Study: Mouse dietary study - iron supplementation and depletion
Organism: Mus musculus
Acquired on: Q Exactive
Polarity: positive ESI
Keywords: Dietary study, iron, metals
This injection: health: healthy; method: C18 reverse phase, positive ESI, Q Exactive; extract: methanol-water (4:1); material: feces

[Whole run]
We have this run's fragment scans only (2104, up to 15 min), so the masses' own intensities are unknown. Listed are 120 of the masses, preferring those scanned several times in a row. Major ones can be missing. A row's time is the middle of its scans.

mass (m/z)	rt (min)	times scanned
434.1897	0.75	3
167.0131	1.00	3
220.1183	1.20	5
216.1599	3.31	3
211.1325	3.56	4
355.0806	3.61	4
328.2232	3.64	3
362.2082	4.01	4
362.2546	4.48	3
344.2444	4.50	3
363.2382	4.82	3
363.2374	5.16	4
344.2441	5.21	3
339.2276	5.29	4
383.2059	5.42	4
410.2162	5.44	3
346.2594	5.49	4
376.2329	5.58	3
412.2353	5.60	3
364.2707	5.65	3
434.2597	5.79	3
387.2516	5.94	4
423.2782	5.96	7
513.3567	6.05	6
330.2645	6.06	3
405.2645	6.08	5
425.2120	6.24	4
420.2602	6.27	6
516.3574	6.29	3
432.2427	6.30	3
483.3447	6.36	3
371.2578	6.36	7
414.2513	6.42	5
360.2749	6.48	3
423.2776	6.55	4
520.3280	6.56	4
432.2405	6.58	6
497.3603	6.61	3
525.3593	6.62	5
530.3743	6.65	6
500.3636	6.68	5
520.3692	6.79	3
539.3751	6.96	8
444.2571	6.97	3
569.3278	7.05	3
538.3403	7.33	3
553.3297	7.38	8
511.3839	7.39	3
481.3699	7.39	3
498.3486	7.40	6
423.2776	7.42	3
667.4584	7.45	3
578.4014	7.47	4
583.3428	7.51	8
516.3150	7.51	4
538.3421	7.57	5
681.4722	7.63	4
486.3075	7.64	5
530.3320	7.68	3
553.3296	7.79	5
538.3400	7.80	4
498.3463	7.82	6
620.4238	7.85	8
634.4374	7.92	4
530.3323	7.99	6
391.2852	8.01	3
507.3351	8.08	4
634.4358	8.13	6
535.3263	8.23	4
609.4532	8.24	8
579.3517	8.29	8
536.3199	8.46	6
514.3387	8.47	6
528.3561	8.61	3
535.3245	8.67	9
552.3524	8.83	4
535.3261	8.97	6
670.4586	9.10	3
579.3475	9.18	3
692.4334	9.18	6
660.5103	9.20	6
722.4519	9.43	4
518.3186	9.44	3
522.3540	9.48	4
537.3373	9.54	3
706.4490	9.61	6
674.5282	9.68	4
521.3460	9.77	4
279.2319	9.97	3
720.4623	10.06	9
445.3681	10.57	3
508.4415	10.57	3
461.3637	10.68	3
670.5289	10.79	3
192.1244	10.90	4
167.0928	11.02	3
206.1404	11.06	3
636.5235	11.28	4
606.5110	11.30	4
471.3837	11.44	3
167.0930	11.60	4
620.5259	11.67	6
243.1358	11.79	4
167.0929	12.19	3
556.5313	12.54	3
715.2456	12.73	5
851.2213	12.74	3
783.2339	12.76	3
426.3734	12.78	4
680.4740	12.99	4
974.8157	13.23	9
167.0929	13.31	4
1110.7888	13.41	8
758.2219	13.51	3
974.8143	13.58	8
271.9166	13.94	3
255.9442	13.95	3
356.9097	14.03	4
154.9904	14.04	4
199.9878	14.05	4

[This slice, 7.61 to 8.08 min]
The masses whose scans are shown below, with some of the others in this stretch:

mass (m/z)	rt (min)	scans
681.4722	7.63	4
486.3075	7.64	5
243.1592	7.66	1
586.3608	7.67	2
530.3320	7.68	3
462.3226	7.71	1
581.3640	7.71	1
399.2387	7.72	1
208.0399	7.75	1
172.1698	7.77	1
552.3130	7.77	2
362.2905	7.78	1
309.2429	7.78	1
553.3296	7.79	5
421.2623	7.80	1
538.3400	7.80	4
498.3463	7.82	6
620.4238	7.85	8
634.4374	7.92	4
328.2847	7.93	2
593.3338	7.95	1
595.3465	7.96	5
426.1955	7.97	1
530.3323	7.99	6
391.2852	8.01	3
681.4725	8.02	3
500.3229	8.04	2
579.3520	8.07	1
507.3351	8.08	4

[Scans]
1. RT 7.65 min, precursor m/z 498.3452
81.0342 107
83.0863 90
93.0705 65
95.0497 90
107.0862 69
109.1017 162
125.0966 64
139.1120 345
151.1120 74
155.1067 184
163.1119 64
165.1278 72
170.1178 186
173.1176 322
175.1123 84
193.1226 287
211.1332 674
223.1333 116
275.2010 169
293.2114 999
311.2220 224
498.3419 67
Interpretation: Ion formula C27H48NO7+; adduct and structure open.
Annotated peaks: 498.3419: precursor; 311.2220: C18H31O4+; 293.2114: C18H29O3+; 275.2010: C18H27O2+; 223.1333: C13H19O3+; 211.1332: C12H19O3+; 193.1226: C12H17O2+; 175.1123: C12H15O+; 173.1176: C9H17O3+; 170.1178: C9H16NO2+; 165.1278: C11H17O+; 163.1119: C11H15O+; 155.1067: C9H15O2+; 151.1120: C10H15O+; 139.1120: C9H15O+; 125.0966: C8H13O+; 109.1017: C8H13+; 107.0862: C8H11+; 95.0497: C6H7O+; 93.0705: C7H9+; 83.0863: C6H11+; 81.0342: C5H5O+

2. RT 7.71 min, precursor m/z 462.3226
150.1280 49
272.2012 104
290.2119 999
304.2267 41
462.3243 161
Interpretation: Best ion formula, uncertain: C27H44NO5+.
Annotated peaks: 462.3243: precursor; 304.2267: C19H30NO2+; 290.2119: C18H28NO2+; 272.2012: C18H26NO+; 150.1280: C10H16N+

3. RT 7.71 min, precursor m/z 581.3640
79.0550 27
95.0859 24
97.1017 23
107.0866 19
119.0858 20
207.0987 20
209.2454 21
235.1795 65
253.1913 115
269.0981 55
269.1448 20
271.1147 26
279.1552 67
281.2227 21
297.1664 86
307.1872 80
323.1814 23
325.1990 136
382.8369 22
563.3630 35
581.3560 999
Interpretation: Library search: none. Formula: undetermined. Small ions: 119.0858 C9H11+, 107.0866 C8H11+, 97.1017 C7H13+, 95.0859 C7H11+, 79.0550 C6H7+.

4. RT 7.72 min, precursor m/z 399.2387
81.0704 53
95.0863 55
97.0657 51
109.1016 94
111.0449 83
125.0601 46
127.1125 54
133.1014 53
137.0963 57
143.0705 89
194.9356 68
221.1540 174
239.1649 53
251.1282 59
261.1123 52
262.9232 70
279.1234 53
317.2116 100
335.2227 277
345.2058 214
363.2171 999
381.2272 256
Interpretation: Ion formula C21H35O7+; adduct and structure open.
Annotated peaks: 381.2272: C21H33O6+; 363.2171: C21H31O5+; 345.2058: C21H29O4+; 335.2227: C20H31O4+; 317.2116: C20H29O3+; 251.1282: C14H19O4+; 239.1649: C14H23O3+; 221.1540: C14H21O2+; 143.0705: C7H11O3+; 137.0963: C9H13O+; 133.1014: C10H13+; 127.1125: C8H15O+; 125.0601: C7H9O2+; 111.0449: C6H7O2+; 109.1016: C8H13+; 97.0657: C6H9O+; 95.0863: C7H11+; 81.0704: C6H9+

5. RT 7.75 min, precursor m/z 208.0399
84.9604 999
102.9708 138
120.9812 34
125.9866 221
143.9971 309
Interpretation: Probably not a sample metabolite as such: calcium adduct ion, CaC7H10N3O2+.

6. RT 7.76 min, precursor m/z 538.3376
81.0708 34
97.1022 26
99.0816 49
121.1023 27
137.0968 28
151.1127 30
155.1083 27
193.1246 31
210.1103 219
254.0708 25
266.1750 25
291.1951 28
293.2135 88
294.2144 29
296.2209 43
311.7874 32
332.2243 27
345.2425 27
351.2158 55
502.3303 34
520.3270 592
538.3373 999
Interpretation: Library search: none. Formula: undetermined. Neutral losses: H2O to 520.3270. Small ions: 151.1127 C10H15O+, 99.0816 C6H11O+, 81.0708 C6H9+.

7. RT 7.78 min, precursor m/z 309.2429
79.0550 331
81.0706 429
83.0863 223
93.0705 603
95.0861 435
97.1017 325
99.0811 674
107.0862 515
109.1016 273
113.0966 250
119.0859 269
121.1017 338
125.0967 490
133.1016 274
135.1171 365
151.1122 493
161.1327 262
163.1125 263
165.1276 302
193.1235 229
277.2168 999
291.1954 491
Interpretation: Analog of FA 18:3;O; mass difference +14.0157, +CH2. So [M+H]+ of C19H32O3. The formula is firmer than the structure.
Annotated peaks: 277.2168: C18H29O2+; 165.1276: C11H17O+; 163.1125: C11H15O+; 161.1327: C12H17+; 151.1122: C10H15O+; 135.1171: C10H15+; 133.1016: C10H13+; 125.0967: C8H13O+; 121.1017: C9H13+; 119.0859: C9H11+; 113.0966: C7H13O+; 109.1016: C8H13+; 107.0862: C8H11+; 99.0811: C6H11O+; 97.1017: C7H13+; 95.0861: C7H11+; 93.0705: C7H9+; 83.0863: C6H11+; 81.0706: C6H9+; 79.0550: C6H7+

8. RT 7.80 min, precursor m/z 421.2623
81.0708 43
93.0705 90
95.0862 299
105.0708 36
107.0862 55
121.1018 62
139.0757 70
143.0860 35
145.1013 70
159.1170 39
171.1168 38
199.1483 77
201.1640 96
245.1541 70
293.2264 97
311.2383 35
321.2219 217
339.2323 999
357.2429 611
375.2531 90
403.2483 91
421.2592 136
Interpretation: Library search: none. Candidate ion formulas, none certain: C24H38ClN2O2+, score 0.36. Small ions: 145.1013 C11H13+, 121.1018 C9H13+, 107.0862 C8H11+, 95.0862 C7H11+, 93.0705 C7H9+.

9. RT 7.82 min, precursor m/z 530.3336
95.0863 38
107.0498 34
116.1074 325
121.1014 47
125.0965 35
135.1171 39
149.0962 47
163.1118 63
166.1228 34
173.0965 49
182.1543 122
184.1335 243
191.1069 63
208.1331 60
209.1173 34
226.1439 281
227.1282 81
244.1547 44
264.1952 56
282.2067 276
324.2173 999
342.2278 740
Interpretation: Best ion formula, uncertain: C27H48NO9+.
Annotated peaks: 342.2278: C18H32NO5+; 324.2173: C18H30NO4+; 282.2067: C16H28NO3+; 244.1547: C12H22NO4+; 227.1282: C12H19O4+; 226.1439: C12H20NO3+; 208.1331: C12H18NO2+; 191.1069: C12H15O2+; 184.1335: C10H18NO2+; 182.1543: C11H20NO+; 173.0965: C12H13O+; 163.1118: C11H15O+; 149.0962: C10H13O+; 121.1014: C9H13+; 116.1074: C6H14NO+

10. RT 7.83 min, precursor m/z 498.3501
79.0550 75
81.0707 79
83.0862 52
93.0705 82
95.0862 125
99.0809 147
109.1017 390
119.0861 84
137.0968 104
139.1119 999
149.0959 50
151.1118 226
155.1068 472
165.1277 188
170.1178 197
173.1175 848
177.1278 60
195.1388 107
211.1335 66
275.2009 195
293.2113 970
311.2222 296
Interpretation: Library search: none. Formula: undetermined. Small ions: 137.0968 C9H13O+, 119.0861 C9H11+, 109.1017 C8H13+, 99.0809 C6H11O+, 95.0862 C7H11+, 93.0705 C7H9+, 83.0862 C6H11+, 81.0707 C6H9+, 79.0550 C6H7+.

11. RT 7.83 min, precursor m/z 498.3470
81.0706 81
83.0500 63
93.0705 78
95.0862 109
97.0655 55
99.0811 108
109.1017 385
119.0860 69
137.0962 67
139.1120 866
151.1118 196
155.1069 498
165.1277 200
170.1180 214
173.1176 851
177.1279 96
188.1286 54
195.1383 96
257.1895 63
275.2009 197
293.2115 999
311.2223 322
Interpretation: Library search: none. Formula: undetermined. Small ions: 119.0860 C9H11+, 109.1017 C8H13+, 99.0811 C6H11O+, 97.0655 C6H9O+, 95.0862 C7H11+, 93.0705 C7H9+, 83.0500 C5H7O+, 81.0706 C6H9+.

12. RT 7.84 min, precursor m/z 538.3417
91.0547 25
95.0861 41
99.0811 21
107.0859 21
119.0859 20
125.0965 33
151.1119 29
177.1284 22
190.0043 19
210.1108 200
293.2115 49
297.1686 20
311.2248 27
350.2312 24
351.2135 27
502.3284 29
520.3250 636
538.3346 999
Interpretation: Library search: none. Formula: undetermined. Small ions: 125.0965 C8H13O+, 95.0861 C7H11+.

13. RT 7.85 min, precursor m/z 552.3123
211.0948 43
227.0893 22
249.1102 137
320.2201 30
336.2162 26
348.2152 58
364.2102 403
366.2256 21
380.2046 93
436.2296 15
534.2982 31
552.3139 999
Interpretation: Level 4: C29H38FN7O3 | [M+H]+.
Annotated peaks: 552.3139: precursor; 534.2982: C29H37FN7O2+; 380.2046: C24H27FNO2+; 249.1102: C10H13N6O2+; 227.0893: C7H11N6O3+

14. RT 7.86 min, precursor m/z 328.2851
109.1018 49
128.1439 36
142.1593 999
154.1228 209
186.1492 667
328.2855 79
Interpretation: Best ion formula, uncertain: C19H38NO3+.
Annotated peaks: 328.2855: precursor; 186.1492: C10H20NO2+; 154.1228: C9H16NO+; 142.1593: C9H20N+; 109.1018: C8H13+

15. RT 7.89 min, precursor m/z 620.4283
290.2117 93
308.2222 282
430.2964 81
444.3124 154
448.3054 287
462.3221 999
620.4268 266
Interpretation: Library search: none. Candidate ion formulas, none certain: C32H63NO8P+, score 0.58. If right, neutral C32H62NO8P, [M+H]+. If C32H63NO8P+: peaks explained: 444.3124 C20H47NO7P+, 430.2964 C19H45NO7P+, 308.2222 C18H30NO3+, 290.2117 C18H28NO2+.

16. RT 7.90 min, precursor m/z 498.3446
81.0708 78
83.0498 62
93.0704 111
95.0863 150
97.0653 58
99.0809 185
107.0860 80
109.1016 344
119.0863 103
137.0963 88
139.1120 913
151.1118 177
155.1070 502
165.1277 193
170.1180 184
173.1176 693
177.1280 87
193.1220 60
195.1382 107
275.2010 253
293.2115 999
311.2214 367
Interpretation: Best ion formula, uncertain: C27H48NO7+.
Annotated peaks: 311.2214: C18H31O4+; 293.2115: C18H29O3+; 275.2010: C18H27O2+; 195.1382: C12H19O2+; 177.1280: C12H17O+; 173.1176: C9H17O3+; 170.1180: C9H16NO2+; 165.1277: C11H17O+; 155.1070: C9H15O2+; 151.1118: C10H15O+; 139.1120: C9H15O+; 137.0963: C9H13O+; 119.0863: C9H11+; 109.1016: C8H13+; 107.0860: C8H11+; 99.0809: C6H11O+; 97.0653: C6H9O+; 95.0863: C7H11+; 93.0704: C7H9+; 83.0498: C5H7O+; 81.0708: C6H9+

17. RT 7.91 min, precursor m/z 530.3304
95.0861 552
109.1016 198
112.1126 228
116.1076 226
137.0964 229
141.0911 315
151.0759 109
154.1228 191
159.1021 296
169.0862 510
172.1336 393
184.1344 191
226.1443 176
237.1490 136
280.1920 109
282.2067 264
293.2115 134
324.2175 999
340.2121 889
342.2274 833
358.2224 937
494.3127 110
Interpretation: Best ion formula, uncertain: C27H48NO9+. This scan alone may not settle the call.
Annotated peaks: 494.3127: C27H44NO7+; 358.2224: C18H32NO6+; 342.2274: C18H32NO5+; 340.2121: C18H30NO5+; 324.2175: C18H30NO4+; 293.2115: C18H29O3+; 282.2067: C16H28NO3+; 280.1920: C16H26NO3+; 237.1490: C14H21O3+; 226.1443: C12H20NO3+; 184.1344: C10H18NO2+; 172.1336: C9H18NO2+; 169.0862: C9H13O3+; 159.1021: C8H15O3+; 154.1228: C9H16NO+; 151.0759: C9H11O2+; 141.0911: C8H13O2+; 137.0964: C9H13O+; 116.1076: C6H14NO+; 112.1126: C7H14N+; 109.1016: C8H13+; 95.0861: C7H11+

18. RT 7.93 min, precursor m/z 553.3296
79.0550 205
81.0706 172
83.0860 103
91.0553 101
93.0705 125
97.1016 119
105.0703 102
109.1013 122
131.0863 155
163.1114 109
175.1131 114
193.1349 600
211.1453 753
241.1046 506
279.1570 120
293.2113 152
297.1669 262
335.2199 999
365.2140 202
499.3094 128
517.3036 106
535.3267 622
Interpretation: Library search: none. Formula: undetermined. Small ions: 131.0863 C10H11+, 109.1013 C8H13+, 105.0703 C8H9+, 97.1016 C7H13+, 93.0705 C7H9+, 91.0553 C7H7+, 83.0860 C6H11+, 81.0706 C6H9+, 79.0550 C6H7+.

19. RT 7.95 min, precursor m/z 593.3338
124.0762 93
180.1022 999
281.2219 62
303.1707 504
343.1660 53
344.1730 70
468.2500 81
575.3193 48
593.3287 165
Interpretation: Tentatively Urobilinogen, CCC1=C(C)C(Cc2[nH]c(Cc3[nH]c(CC4NC(=O)C(C)=C4CC)c(C)c3CCC(=O)O)c(CCC(=O)O)c2C)NC1=O (C33H44N4O6, [M+H]+). Likely class: Tetrapyrroles and derivatives.
Annotated peaks: 593.3287: precursor; 468.2500: C26H34N3O5+; 343.1660: C19H23N2O4+; 303.1707: C17H23N2O3+; 180.1022: C10H14NO2+; 124.0762: C7H10NO+
Structure candidates for C33H44N4O6 [M+H]+, most likely first: Urobilinogen, CCC1=C(C)C(Cc2[nH]c(Cc3[nH]c(CC4NC(=O)C(C)=C4CC)c(C)c3CCC(=O)O)c(CCC(=O)O)c2C)NC1=O (70%); CCC1=C(C)C(Cc2[nH]c(Cc3[nH]c(CC4NC(=O)C(CC)=C4C)c(C)c3CCC(=O)O)c(CCC(=O)O)c2C)NC1=O (6%); something else (24%)

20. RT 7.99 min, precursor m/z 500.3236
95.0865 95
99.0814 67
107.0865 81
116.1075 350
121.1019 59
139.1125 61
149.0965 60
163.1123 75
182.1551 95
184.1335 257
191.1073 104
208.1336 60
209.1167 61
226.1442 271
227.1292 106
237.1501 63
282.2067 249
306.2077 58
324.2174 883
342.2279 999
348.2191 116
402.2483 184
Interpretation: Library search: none. Candidate ion formulas, none certain: C26H46NO8+, score 0.43. Small ions: 139.1125 C9H15O+, 121.1019 C9H13+, 116.1075 C6H14NO+, 107.0865 C8H11+, 99.0814 C6H11O+, 95.0865 C7H11+.

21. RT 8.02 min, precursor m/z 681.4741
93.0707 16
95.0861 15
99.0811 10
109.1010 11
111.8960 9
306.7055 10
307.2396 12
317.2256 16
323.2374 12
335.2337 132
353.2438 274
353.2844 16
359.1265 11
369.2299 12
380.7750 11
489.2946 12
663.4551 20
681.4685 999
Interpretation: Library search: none. Formula: undetermined. Small ions: 95.0861 C7H11+, 93.0707 C7H9+.

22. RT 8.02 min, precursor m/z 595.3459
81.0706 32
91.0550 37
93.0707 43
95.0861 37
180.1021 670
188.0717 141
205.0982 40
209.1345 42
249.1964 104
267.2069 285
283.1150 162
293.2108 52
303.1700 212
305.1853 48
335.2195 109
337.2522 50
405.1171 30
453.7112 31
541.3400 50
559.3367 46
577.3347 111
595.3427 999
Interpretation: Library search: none. Formula: undetermined. Small ions: 95.0861 C7H11+, 93.0707 C7H9+, 91.0550 C7H7+.

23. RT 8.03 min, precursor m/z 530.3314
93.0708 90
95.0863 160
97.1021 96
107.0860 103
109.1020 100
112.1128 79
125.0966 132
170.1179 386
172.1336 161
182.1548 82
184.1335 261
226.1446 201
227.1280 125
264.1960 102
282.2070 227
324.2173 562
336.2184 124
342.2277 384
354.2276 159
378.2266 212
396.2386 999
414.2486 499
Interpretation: Best ion formula, uncertain: C27H48NO9+.
Annotated peaks: 414.2486: C21H36NO7+; 396.2386: C21H34NO6+; 354.2276: C19H32NO5+; 342.2277: C18H32NO5+; 336.2184: C19H30NO4+; 324.2173: C18H30NO4+; 282.2070: C16H28NO3+; 264.1960: C16H26NO2+; 227.1280: C12H19O4+; 226.1446: C12H20NO3+; 184.1335: C10H18NO2+; 182.1548: C11H20NO+; 172.1336: C9H18NO2+; 170.1179: C9H16NO2+; 125.0966: C8H13O+; 112.1128: C7H14N+; 109.1020: C8H13+; 107.0860: C8H11+; 97.1021: C7H13+; 95.0863: C7H11+; 93.0708: C7H9+

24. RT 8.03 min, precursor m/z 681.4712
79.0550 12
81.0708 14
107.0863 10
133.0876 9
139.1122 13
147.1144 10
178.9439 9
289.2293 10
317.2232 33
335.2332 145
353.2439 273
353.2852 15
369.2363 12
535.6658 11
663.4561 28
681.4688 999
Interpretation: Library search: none. Candidate ion formulas, none certain: C37H65N2O9+, score 0.11.

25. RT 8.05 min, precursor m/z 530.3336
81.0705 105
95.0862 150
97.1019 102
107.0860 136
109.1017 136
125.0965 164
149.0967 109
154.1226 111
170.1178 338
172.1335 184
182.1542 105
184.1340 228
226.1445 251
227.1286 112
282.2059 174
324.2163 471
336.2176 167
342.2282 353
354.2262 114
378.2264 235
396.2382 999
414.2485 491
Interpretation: Best ion formula, uncertain: C27H48NO9+.
Annotated peaks: 414.2485: C21H36NO7+; 396.2382: C21H34NO6+; 342.2282: C18H32NO5+; 336.2176: C19H30NO4+; 227.1286: C12H19O4+; 226.1445: C12H20NO3+; 184.1340: C10H18NO2+; 182.1542: C11H20NO+; 172.1335: C9H18NO2+; 170.1178: C9H16NO2+; 154.1226: C9H16NO+; 149.0967: C10H13O+; 125.0965: C8H13O+; 109.1017: C8H13+; 107.0860: C8H11+; 97.1019: C7H13+; 95.0862: C7H11+; 81.0705: C6H9+

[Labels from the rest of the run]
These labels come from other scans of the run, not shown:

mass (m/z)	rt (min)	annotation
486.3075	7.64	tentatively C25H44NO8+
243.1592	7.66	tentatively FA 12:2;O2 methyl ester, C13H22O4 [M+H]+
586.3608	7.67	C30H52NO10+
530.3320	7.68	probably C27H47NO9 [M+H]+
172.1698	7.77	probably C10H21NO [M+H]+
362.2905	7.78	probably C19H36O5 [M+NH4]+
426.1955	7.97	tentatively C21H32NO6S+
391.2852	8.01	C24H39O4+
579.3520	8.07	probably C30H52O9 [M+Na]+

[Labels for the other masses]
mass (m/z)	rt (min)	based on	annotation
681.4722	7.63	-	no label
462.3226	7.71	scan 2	tentatively C27H44NO5+
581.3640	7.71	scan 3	no label
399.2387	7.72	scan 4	C21H35O7+
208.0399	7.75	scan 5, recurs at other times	probably a calcium adduct ion (perhaps background, or a peak's tail)
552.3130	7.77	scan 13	probably C29H38FN7O3 [M+H]+
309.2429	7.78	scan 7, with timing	probably [M+H-2H2O]+ of the molecule that gives 362.2905 (C19H36O5)
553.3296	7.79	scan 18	no label
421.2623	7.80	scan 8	no label
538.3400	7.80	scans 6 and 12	no label
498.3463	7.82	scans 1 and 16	C27H48NO7+
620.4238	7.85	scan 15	no label
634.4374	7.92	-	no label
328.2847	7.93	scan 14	tentatively C19H38NO3+
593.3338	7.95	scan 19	tentatively Urobilinogen, C33H44N4O6 [M+H]+
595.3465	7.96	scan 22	no label
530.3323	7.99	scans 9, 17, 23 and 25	tentatively C27H48NO9+
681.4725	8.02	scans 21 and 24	no label
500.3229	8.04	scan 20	no label
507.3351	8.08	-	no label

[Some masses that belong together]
- At 7.78 min, 2 masses probably come from one molecule, C19H36O5: 362.2905 [M+NH4]+ and 309.2429 [M+H-2H2O]+.